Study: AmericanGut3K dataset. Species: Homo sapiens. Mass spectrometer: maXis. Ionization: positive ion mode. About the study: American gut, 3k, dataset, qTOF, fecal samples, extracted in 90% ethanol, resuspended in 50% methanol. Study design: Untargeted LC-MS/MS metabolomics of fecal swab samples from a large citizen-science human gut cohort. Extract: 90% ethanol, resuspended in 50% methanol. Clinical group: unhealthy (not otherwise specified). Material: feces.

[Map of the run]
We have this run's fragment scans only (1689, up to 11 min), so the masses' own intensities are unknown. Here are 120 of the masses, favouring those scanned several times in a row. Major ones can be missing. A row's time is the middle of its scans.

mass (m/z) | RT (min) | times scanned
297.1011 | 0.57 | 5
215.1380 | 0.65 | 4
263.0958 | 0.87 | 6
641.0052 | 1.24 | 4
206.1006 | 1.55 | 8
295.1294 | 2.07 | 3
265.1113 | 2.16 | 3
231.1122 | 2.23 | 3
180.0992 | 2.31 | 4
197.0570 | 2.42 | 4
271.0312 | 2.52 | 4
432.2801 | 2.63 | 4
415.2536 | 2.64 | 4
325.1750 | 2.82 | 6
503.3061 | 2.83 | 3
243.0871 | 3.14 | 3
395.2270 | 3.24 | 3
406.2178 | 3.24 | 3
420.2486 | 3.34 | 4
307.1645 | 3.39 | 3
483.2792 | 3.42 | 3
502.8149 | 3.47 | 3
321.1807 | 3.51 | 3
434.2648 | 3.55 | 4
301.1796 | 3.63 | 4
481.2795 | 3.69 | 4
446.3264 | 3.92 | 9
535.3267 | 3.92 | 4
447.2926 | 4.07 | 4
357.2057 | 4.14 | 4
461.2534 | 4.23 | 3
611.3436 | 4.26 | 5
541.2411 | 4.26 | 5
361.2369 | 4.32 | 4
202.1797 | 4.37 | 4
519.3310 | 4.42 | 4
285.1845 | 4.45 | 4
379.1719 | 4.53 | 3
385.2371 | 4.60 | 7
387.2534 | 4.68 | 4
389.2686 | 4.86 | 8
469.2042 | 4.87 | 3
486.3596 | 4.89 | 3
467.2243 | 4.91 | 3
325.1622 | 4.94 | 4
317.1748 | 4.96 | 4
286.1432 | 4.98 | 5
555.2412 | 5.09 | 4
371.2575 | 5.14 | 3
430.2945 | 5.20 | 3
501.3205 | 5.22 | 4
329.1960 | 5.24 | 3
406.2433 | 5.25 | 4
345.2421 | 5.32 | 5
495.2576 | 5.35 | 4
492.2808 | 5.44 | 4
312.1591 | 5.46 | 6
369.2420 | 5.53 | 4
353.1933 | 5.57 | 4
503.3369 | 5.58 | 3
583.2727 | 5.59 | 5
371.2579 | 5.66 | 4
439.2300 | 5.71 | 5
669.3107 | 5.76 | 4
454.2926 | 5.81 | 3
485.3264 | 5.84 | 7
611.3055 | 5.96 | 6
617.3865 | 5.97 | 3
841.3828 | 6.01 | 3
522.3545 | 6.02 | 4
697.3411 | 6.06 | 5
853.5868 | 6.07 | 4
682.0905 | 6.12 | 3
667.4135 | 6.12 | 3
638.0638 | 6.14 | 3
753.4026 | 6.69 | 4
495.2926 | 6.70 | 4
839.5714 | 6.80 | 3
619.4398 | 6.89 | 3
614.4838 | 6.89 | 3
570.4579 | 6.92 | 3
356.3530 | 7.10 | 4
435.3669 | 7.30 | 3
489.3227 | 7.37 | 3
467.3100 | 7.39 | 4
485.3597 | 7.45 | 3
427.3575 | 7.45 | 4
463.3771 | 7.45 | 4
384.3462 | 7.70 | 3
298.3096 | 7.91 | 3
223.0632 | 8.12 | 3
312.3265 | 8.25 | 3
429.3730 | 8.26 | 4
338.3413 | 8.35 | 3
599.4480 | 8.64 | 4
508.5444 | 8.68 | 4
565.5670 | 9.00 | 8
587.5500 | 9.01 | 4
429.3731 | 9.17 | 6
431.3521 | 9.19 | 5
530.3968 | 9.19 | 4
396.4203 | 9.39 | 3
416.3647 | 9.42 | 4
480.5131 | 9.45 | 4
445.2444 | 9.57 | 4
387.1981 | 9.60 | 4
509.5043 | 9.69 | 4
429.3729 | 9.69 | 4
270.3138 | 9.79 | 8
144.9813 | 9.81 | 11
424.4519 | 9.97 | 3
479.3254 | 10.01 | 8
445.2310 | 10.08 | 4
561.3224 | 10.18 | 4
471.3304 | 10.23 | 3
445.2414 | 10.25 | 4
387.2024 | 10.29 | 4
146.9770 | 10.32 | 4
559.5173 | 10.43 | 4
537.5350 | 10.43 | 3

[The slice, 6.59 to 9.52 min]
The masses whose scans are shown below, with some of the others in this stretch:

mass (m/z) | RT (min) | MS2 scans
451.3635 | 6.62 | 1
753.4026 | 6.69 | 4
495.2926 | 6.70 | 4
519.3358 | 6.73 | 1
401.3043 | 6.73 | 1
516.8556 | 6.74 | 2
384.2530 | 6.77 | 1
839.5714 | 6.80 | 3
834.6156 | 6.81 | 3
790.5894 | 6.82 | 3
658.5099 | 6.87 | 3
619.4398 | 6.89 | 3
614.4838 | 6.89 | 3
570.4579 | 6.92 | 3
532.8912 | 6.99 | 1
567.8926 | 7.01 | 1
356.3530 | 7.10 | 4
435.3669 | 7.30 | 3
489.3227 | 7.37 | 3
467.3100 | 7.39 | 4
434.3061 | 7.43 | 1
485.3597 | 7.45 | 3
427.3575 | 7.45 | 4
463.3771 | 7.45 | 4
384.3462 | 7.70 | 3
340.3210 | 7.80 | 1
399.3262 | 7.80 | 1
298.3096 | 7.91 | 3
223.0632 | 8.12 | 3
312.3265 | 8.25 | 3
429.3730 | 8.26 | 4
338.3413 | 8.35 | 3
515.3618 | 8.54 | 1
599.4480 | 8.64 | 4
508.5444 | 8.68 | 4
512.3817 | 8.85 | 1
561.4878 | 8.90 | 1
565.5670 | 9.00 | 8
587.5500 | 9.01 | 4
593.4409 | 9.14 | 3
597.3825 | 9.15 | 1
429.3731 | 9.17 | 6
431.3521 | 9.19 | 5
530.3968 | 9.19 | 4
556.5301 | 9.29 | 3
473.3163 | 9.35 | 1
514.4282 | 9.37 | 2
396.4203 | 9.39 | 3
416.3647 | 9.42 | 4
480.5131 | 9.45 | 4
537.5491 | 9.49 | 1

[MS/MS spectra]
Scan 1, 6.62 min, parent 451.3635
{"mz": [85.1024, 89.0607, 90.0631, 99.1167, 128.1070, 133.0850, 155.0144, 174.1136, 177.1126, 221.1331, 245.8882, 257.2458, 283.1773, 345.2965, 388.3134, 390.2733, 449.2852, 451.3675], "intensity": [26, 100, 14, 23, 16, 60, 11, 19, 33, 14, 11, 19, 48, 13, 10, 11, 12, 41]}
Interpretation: Composition C24H51O7+; not identified further. A better scan would help confirm this.

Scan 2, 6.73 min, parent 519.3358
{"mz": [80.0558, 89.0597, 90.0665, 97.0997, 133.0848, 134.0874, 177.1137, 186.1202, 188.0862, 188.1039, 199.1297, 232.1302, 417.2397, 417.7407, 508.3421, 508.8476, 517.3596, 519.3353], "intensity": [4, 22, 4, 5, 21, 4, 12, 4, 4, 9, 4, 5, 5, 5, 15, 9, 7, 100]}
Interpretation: By mass alone: 89.0597 C4H9O2+.

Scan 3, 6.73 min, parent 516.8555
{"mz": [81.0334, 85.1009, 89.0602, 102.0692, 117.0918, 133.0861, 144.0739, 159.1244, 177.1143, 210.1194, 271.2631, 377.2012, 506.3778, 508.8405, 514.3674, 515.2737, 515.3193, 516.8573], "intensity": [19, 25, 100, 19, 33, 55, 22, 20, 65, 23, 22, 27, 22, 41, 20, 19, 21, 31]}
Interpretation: By mass alone: 133.0861 C6H13O3+, 89.0602 C4H9O2+, 85.1009 C6H13+.

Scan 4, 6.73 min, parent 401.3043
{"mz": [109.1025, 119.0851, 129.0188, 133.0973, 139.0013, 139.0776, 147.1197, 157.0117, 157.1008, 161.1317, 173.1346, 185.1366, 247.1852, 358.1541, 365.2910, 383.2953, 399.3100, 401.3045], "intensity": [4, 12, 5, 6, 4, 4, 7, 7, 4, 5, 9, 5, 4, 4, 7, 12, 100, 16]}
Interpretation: Composition C26H41O3+; not identified further. Much of the strong signal is not assigned to this ion.

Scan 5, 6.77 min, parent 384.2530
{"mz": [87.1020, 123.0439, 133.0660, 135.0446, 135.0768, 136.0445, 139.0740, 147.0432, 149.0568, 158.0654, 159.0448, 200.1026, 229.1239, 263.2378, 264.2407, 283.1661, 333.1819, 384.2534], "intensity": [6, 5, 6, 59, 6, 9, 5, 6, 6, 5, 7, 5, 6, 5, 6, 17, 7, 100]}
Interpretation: Composition C24H34NO3+; not identified further. Estimated probability 0.97. Class: Benzodioxoles. A better scan would help confirm this.
Peak formulas, by exact mass:
  384.2534 C24H34NO3+ precursor
  263.2378 C18H31O+
  147.0432 C9H7O2+
  135.0446 C8H7O2+
  123.0439 C7H7O2+

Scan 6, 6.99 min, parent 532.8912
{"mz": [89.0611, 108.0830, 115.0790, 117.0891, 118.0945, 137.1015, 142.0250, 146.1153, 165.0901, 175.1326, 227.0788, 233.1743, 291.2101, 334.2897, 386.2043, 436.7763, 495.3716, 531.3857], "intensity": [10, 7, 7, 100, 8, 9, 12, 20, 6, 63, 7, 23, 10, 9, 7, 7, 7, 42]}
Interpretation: Unknown.

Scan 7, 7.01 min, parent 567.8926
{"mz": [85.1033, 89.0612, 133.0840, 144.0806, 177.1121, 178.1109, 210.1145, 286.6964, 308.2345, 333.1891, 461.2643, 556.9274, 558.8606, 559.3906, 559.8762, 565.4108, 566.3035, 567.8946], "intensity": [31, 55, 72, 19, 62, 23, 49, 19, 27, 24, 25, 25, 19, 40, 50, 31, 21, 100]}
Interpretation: By mass alone: 144.0806 C10H10N+.

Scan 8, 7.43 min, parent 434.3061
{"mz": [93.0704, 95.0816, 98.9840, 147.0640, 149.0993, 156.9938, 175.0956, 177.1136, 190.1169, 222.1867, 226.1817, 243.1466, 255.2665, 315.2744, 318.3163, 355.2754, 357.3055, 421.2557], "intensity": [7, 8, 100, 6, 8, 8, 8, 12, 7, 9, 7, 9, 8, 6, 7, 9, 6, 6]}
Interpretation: By mass alone: 93.0704 C7H9+.

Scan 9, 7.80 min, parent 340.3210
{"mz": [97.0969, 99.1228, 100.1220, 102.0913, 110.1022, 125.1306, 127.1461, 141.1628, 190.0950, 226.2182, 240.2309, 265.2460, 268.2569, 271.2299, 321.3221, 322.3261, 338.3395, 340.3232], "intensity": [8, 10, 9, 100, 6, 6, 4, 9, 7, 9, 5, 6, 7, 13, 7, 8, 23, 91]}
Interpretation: By mass alone: 141.1628 C10H21+. Ranked ion formulas (unconfirmed): C21H42NO2+, score 0.19.

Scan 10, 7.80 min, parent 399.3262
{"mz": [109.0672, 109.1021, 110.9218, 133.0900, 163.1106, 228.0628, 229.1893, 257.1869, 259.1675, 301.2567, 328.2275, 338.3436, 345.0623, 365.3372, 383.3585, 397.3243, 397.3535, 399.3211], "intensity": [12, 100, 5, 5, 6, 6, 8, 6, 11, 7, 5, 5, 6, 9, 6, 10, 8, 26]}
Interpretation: Tentative composition C27H43O2+. A better scan would help confirm this.

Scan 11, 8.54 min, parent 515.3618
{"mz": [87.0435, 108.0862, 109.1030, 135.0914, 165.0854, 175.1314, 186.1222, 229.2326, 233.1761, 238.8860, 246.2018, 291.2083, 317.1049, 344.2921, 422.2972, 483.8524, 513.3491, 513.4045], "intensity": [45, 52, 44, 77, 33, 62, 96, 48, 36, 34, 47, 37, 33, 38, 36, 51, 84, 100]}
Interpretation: By mass alone: 135.0914 C8H11N2+, 87.0435 C4H7O2+.

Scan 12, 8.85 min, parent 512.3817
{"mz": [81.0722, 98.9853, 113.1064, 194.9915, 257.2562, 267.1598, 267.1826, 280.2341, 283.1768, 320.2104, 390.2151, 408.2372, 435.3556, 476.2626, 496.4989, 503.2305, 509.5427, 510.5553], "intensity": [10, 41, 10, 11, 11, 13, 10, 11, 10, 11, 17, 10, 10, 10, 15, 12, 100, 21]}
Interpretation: By mass alone: 113.1064 C6H13N2+.

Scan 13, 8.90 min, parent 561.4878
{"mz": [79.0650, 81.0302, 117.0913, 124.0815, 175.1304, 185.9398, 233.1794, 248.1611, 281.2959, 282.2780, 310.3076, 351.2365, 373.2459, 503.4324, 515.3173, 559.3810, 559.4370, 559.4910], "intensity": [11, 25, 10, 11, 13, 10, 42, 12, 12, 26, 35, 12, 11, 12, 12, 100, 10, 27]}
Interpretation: Tentative composition C36H65O4+. A better scan would help confirm this. Much of the strong signal is not assigned to this ion.

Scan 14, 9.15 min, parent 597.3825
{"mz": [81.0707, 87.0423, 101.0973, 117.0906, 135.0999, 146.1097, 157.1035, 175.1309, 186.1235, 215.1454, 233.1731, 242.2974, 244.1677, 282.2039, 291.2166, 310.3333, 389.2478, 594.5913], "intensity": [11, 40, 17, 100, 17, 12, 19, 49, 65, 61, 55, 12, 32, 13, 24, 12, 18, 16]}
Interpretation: By mass alone: 81.0707 C6H9+.

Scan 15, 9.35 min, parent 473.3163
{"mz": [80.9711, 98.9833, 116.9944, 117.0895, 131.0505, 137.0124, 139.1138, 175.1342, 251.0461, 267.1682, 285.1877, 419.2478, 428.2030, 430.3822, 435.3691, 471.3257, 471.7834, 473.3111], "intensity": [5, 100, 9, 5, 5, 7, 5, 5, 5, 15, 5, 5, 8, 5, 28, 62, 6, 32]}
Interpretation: Tentative composition C24H51KO4P+. Another ion of the same compound would help confirm this.

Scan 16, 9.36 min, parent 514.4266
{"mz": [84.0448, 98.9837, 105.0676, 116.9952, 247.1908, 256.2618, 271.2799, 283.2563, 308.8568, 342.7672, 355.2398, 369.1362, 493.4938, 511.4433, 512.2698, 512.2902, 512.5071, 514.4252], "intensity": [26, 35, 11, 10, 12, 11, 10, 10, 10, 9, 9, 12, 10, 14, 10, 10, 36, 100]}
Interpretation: Tentative composition C33H56NO3+. A better scan would help confirm this.

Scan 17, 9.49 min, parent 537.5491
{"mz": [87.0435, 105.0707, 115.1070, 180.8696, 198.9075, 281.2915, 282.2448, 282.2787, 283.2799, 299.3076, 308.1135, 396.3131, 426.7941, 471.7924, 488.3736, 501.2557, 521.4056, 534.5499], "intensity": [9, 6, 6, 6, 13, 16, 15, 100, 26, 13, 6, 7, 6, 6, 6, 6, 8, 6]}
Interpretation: By mass alone: 105.0707 C8H9+, 87.0435 C4H7O2+.

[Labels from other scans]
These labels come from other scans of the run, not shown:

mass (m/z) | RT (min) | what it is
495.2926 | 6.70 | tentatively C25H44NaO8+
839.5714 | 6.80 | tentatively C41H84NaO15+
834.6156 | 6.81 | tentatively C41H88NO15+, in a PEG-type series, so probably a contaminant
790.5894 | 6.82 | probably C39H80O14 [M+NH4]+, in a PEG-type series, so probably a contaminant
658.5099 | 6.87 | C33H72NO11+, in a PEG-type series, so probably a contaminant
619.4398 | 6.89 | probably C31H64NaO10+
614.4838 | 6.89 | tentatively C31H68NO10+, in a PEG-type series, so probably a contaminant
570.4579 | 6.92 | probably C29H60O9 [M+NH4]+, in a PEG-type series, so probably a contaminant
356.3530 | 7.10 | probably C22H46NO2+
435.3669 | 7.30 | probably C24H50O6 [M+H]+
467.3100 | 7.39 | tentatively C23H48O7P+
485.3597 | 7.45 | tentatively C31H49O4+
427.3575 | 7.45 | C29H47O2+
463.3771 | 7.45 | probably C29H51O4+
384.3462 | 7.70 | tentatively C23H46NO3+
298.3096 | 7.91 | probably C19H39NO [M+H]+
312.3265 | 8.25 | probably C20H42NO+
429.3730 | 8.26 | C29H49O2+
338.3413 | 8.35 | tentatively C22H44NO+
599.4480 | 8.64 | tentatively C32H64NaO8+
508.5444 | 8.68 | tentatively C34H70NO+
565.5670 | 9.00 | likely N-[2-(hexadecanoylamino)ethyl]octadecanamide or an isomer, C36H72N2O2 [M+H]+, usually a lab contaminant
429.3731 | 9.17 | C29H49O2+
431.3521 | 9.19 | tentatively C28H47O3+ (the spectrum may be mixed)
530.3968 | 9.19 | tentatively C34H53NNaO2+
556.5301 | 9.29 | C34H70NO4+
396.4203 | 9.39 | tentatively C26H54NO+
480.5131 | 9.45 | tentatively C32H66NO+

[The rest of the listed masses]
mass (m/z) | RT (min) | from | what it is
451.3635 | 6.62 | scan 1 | probably C24H51O7+
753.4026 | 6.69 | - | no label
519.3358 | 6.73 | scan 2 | no label
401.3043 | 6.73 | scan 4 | probably C26H41O3+ (the spectrum may be mixed)
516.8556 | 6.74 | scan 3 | no label
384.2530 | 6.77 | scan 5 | probably C24H34NO3+
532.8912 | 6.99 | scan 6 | no label
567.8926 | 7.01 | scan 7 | no label
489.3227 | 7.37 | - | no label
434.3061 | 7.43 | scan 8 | no label
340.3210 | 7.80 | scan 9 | no label
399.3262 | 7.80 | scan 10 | tentatively C27H43O2+
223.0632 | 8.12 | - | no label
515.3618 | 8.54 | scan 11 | no label
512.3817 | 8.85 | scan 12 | no label
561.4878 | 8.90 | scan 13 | tentatively C36H65O4+ (the spectrum may be mixed)
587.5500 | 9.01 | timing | probably [M+Na]+ of the molecule that gives 565.5670 (likely N-[2-(hexadecanoylamino)ethyl]octadecanamide or an isomer), usually a lab contaminant
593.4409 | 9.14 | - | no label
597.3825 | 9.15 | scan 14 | no label
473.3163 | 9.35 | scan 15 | tentatively C24H51KO4P+
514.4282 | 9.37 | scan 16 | tentatively C33H56NO3+
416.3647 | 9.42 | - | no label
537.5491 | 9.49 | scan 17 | no label

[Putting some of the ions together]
- At 9.00 min, 2 masses probably come from one molecule, likely N-[2-(hexadecanoylamino)ethyl]octadecanamide or an isomer (C36H72N2O2), usually a lab contaminant: 565.5670 [M+H]+ and 587.5500 [M+Na]+.